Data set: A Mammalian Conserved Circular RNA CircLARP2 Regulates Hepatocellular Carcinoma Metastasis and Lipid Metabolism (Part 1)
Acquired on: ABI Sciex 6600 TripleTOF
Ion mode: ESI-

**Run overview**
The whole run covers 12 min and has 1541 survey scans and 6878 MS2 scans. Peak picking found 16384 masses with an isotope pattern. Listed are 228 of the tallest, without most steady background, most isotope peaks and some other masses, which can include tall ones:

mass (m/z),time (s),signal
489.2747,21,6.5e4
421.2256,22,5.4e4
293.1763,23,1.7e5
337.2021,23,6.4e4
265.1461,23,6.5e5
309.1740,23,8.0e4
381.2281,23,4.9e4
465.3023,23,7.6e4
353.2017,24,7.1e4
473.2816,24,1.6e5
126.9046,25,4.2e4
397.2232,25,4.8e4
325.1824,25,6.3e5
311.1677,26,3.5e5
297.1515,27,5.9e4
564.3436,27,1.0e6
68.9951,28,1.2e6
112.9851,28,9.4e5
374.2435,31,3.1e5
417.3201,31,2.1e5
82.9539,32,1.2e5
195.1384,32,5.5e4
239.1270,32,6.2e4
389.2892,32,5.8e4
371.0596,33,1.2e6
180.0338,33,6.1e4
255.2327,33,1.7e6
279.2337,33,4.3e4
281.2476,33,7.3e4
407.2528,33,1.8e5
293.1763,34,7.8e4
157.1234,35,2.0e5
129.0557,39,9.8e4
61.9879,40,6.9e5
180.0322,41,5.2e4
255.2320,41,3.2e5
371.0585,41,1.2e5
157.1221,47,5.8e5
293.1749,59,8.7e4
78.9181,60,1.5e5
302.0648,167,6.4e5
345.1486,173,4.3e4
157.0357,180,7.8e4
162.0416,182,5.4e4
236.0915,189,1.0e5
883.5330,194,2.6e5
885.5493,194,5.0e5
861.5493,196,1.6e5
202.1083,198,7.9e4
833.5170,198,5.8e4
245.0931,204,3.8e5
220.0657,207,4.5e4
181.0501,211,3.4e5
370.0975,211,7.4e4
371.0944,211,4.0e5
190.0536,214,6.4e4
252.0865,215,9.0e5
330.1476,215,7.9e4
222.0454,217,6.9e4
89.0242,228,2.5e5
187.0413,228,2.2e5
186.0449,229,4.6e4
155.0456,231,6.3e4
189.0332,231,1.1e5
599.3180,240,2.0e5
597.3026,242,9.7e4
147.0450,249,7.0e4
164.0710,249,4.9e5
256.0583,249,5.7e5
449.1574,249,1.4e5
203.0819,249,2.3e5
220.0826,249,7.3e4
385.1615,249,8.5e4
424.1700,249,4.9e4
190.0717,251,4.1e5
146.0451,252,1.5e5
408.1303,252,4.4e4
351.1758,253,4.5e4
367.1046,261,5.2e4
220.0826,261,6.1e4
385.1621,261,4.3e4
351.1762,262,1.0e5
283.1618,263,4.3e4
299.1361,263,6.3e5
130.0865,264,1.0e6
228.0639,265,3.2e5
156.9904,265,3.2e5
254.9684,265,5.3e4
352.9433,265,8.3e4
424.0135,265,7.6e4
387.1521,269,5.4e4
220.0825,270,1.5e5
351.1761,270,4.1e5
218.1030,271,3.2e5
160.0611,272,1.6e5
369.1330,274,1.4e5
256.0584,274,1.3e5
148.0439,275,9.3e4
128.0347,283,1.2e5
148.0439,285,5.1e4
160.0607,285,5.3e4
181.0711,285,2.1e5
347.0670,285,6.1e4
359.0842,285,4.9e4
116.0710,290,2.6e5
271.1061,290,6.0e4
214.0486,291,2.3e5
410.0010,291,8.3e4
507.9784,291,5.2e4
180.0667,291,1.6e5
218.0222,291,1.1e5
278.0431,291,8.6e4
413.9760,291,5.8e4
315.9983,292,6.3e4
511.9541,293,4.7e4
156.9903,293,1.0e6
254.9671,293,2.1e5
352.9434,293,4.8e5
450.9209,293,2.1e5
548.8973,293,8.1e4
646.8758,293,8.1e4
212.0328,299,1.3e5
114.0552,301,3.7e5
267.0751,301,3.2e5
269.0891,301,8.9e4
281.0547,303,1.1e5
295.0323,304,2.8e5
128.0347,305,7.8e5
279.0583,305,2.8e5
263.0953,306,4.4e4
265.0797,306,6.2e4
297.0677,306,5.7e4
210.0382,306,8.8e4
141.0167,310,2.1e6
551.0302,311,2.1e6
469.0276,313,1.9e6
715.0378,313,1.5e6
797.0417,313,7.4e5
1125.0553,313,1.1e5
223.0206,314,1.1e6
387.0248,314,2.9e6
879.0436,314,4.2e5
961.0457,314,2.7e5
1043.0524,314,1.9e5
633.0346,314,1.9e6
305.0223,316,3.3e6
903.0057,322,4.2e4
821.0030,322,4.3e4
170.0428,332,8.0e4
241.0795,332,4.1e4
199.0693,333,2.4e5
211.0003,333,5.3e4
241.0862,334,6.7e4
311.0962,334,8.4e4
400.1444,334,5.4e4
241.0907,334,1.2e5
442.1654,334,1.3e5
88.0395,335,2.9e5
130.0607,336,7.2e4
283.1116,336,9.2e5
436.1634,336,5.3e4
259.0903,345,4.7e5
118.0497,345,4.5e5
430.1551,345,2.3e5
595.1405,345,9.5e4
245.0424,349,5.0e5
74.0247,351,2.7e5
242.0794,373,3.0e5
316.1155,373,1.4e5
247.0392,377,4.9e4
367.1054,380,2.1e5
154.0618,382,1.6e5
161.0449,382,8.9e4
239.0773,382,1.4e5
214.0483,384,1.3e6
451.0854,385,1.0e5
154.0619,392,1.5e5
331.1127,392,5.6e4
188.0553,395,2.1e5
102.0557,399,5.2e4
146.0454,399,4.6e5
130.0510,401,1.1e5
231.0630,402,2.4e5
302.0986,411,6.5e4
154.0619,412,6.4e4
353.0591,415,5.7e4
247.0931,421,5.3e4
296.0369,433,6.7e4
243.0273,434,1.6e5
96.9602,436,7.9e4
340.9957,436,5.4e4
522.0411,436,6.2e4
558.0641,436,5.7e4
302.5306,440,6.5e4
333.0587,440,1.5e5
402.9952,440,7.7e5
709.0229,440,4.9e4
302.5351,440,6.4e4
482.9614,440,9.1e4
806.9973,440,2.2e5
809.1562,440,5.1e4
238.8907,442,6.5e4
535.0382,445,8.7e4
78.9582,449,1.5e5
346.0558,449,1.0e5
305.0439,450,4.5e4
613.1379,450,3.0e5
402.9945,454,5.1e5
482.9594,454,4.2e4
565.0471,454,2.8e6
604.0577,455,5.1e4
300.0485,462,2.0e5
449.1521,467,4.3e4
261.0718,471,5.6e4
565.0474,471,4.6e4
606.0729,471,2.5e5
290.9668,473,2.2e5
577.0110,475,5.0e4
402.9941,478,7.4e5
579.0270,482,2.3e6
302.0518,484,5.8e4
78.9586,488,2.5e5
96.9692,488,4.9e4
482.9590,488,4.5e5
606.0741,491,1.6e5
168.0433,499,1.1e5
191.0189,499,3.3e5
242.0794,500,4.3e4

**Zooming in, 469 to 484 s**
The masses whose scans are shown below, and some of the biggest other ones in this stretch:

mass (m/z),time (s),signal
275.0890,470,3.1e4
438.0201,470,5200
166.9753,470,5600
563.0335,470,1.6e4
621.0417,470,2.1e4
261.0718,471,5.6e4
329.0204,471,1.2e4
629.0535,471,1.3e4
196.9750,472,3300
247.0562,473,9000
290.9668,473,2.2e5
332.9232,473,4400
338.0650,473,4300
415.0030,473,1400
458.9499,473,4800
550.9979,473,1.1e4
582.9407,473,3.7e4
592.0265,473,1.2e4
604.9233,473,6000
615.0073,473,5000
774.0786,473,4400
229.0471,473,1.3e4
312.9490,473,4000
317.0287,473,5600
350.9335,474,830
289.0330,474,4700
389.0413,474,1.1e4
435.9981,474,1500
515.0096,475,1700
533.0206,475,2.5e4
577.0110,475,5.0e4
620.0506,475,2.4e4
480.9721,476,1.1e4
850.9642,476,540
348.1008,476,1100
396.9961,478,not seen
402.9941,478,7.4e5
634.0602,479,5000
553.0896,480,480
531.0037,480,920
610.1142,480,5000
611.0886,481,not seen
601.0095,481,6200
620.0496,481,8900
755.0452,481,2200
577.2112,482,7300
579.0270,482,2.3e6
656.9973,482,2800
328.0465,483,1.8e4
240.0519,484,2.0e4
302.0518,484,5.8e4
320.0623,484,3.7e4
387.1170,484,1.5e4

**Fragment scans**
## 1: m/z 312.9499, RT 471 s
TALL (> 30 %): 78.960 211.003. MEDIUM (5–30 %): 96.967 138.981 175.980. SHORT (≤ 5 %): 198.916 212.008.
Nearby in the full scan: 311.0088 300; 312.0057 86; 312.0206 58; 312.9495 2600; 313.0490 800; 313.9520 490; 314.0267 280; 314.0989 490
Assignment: Likely inorganic or metal-containing ion. Confidence 0.80.

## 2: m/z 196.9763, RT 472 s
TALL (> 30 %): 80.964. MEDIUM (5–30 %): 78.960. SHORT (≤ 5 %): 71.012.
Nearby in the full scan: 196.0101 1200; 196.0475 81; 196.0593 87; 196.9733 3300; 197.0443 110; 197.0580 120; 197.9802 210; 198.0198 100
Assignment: Likely inorganic or metal-containing ion. Confidence 0.80.

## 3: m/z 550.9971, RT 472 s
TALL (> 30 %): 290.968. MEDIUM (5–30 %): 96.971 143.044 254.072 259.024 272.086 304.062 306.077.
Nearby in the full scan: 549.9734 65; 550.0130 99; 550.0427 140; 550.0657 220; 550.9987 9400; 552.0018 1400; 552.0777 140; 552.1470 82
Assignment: Likely formula C11H23O19P3 ([M-H]-, ion C11H22O19P3-). Confidence 0.93. Likely class: Organooxygen compounds.
Chance of each structure for C11H23O19P3 [M-H]-:
  O=P(O)(O)OC1OC(COP(=O)(O)OP(=O)(O)OC2OC(CO)C(O)C(O)C2O)C(O)C1O (in silico) 0.04
  O=P(O)(O)OC1C(O)C(O)C(O)C(O)C1OP(=O)(O)OC1C(O)C(O)C(O)C1OP(=O)(O)O (in silico) 0.03
  O=P(O)(O)OC1C(O)C(O)C(O)C(OP(=O)(O)OC2C(O)C(O)C(O)C2OP(=O)(O)O)C1O (in silico) 0.03
  not listed 0.90
Peak assignments:
  259.024 C6H12O9P-
  290.968 C5H9O10P2-

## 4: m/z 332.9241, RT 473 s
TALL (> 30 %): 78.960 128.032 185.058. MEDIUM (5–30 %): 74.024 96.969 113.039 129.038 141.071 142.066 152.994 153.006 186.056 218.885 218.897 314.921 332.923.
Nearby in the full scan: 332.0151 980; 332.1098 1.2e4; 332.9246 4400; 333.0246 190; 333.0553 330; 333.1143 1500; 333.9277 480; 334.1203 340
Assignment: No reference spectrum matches. Formula: undetermined. Low-mass fragments fit 74.024 C2H4NO2-.

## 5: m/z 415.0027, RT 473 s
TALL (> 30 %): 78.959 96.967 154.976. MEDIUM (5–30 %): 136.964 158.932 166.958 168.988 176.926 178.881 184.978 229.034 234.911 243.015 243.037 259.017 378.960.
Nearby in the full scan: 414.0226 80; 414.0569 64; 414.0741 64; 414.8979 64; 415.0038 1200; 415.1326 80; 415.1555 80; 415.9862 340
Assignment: Likely inorganic or metal-containing ion. Confidence 0.80.

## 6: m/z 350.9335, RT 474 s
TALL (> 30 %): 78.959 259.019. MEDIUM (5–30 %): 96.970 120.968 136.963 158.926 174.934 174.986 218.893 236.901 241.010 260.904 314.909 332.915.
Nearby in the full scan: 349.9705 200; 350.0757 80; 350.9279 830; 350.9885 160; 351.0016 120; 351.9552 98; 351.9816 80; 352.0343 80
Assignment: Likely inorganic or metal-containing ion. Confidence 0.65.

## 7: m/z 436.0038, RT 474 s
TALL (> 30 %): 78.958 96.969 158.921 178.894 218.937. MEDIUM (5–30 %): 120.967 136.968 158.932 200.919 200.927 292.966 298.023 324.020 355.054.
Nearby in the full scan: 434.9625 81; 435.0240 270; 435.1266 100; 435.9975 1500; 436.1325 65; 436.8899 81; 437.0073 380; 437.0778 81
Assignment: Likely inorganic or metal-containing ion. Confidence 0.65.

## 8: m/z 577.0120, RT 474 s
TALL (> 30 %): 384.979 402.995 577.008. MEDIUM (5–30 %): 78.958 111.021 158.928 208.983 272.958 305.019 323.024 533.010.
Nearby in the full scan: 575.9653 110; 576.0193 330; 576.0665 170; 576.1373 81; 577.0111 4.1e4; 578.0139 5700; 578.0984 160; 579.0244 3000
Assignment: Likely formula C15H20N2O18P2 ([M-H]-, ion C15H19N2O18P2-). Confidence 0.99. Likely class: Pyrimidine nucleotides.
Chance of each structure for C15H20N2O18P2 [M-H]-:
  O=C(O)C1OC(OP(=O)(O)OP(=O)(O)OCC2OC(n3ccc(=O)[nH]c3=O)C(O)C2O)C(O)C(O)C1=O (in silico) 0.15
  not listed 0.85
Peak assignments:
  78.958 O3P-
  577.008 C15H19N2O18P2- (precursor)

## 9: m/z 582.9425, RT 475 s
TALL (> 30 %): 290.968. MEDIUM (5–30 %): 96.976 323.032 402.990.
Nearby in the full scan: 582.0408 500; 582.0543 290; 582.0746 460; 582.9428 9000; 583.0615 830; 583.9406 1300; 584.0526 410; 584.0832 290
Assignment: Likely inorganic or metal-containing ion. Confidence 0.80.

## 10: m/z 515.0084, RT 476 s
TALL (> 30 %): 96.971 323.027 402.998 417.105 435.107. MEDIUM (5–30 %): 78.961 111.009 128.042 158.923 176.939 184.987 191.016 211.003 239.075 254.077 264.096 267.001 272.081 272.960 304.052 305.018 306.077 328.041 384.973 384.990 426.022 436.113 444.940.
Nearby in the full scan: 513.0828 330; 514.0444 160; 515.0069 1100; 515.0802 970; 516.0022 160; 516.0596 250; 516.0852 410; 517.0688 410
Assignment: Best ion formula, uncertain: C14H17N2O15P2-. Another ion of the same compound would help confirm this. Confidence 0.84.
Peak assignments:
  111.009 C5H3O3-
  184.987 C2H7N2O4P2-
  306.077 C11H17NO7P-
  402.998 C9H13N2O12P2-

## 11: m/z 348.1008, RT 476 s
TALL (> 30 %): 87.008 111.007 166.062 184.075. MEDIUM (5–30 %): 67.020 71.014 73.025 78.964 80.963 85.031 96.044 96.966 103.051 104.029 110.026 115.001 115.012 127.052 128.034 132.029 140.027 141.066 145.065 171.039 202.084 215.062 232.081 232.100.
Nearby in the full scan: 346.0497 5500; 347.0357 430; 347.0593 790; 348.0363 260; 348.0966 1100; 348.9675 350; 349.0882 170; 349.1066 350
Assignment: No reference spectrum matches. Tentative formulas, best first: C16H18N3O4S-, score 0.12. Low-mass fragments fit 87.008 C3H3O3-, 85.031 C4H5O2-, 71.014 C3H3O2-.

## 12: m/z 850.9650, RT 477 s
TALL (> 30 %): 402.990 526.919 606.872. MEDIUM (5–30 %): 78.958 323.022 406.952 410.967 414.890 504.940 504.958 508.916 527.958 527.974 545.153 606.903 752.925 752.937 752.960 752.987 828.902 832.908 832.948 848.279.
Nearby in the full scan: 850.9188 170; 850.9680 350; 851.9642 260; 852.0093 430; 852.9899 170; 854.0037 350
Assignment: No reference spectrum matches. Formula: undetermined. Neutral losses: H2O to 832.948, H3PO4 to 752.987.

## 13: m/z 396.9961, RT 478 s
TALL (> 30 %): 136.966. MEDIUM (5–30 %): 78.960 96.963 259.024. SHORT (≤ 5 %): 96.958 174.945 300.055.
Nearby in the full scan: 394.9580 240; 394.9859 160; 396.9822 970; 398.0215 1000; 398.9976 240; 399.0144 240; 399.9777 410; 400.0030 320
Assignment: Likely inorganic or metal-containing ion. Confidence 0.65.

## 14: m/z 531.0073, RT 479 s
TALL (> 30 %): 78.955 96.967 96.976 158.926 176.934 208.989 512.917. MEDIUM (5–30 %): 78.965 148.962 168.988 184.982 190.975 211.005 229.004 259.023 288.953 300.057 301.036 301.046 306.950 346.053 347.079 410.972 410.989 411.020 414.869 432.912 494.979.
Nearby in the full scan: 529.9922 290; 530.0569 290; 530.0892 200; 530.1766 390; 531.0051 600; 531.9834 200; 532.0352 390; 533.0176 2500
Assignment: Likely inorganic or metal-containing ion. Confidence 0.65.

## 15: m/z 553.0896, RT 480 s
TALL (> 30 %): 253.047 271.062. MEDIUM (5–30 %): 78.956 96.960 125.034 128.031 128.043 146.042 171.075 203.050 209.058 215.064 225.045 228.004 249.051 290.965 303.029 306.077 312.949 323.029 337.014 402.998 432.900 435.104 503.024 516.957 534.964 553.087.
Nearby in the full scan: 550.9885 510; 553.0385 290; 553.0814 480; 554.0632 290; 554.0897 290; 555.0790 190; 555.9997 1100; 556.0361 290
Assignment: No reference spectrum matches. Tentative formulas, best first: C21H21N4O12S-, score 0.09.

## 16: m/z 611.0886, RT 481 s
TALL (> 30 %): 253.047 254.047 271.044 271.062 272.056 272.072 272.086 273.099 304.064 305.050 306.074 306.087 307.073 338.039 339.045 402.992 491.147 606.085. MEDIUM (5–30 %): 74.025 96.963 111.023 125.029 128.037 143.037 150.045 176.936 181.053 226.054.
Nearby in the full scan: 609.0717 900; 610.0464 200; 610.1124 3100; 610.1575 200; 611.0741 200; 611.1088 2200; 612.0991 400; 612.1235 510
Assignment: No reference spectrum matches. Tentative formulas, best first: C17H29N2O18P2-, score 0.09. Low-mass fragments fit 74.025 C2H4NO2-.

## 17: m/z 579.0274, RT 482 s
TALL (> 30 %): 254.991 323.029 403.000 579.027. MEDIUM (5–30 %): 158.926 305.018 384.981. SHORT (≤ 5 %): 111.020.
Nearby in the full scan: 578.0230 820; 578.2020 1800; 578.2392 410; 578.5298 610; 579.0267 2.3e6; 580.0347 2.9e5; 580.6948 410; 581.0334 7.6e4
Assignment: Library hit: Uridine 5'-diphosphoglucuronic acid; C15H22N2O18P2; [M-H]-; O=C(O)C1OC(OP(=O)(O)OP(=O)(O)OCC2OC(n3ccc(=O)[nH]c3=O)C(O)C2O)C(O)C(O)C1O. Isomers are not excluded. Compound class: Nucleosides, nucleotides, and analogues > Pyrimidine nucleotides.

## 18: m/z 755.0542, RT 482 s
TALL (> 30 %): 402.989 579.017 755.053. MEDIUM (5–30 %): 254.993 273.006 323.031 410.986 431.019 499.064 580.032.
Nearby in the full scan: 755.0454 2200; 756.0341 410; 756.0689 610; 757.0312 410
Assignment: Ion formula C21H29N2O24P2-; adduct and structure open. Confidence 0.93. Likely class: Pyrimidine nucleotides.

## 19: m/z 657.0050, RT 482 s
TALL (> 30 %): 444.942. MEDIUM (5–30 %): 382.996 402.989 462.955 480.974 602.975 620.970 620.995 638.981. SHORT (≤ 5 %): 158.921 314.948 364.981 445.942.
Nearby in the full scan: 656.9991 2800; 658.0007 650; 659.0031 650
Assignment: Likely inorganic or metal-containing ion. Confidence 0.65.

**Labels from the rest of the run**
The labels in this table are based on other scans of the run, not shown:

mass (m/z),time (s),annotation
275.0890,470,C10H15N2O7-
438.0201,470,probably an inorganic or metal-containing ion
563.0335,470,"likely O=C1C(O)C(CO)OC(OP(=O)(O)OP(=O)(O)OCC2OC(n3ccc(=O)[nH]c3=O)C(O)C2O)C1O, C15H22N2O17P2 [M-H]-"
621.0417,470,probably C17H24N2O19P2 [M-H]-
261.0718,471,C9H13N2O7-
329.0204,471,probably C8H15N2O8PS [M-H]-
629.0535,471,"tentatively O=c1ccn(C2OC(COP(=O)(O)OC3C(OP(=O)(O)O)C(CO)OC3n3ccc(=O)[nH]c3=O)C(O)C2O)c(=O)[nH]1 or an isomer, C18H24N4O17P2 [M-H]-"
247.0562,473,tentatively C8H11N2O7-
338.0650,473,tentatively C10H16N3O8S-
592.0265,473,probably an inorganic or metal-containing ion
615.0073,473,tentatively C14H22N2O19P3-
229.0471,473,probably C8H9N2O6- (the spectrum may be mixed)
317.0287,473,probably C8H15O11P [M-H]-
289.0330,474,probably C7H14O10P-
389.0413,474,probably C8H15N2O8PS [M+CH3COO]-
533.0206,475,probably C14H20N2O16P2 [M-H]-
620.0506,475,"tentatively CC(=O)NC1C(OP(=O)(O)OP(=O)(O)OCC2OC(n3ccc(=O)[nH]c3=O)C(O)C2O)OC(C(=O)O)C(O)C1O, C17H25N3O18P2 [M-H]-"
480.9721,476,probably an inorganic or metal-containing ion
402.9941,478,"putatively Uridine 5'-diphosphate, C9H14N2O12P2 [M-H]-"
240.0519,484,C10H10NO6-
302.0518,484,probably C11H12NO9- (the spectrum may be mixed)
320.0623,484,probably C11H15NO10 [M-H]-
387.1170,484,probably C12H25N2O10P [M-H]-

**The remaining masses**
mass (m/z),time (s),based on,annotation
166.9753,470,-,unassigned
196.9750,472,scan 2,probably an inorganic or metal-containing ion
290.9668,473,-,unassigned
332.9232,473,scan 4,unassigned
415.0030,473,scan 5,probably an inorganic or metal-containing ion
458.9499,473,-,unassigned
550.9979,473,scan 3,probably C11H23O19P3 [M-H]-
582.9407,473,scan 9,probably an inorganic or metal-containing ion
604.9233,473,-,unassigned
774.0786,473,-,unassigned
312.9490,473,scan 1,probably an inorganic or metal-containing ion
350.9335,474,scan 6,probably an inorganic or metal-containing ion
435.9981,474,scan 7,probably an inorganic or metal-containing ion
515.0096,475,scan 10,tentatively C14H17N2O15P2-
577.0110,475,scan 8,probably C15H20N2O18P2 [M-H]-
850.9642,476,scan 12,unassigned
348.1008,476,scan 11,unassigned
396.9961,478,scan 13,"probably an inorganic or metal-containing ion (not in the survey scan, so doubtful)"
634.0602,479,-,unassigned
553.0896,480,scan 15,unassigned
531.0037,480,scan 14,probably an inorganic or metal-containing ion
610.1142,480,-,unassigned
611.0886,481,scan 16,unassigned
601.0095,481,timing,probably [M+Na-2H]- of the molecule that gives 579.0270 (putatively Uridine 5'-diphosphoglucuronic acid or an isomer)
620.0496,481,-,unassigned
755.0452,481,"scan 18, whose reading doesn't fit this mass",unassigned
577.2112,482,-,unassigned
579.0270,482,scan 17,"putatively Uridine 5'-diphosphoglucuronic acid or an isomer, C15H22N2O18P2 [M-H]-"
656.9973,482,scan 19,probably an inorganic or metal-containing ion
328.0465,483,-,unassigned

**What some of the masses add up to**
- At 482 s, 2 masses probably come from one molecule, putatively Uridine 5'-diphosphoglucuronic acid or an isomer (C15H22N2O18P2): 579.0270 [M-H]- and 601.0095 [M+Na-2H]-.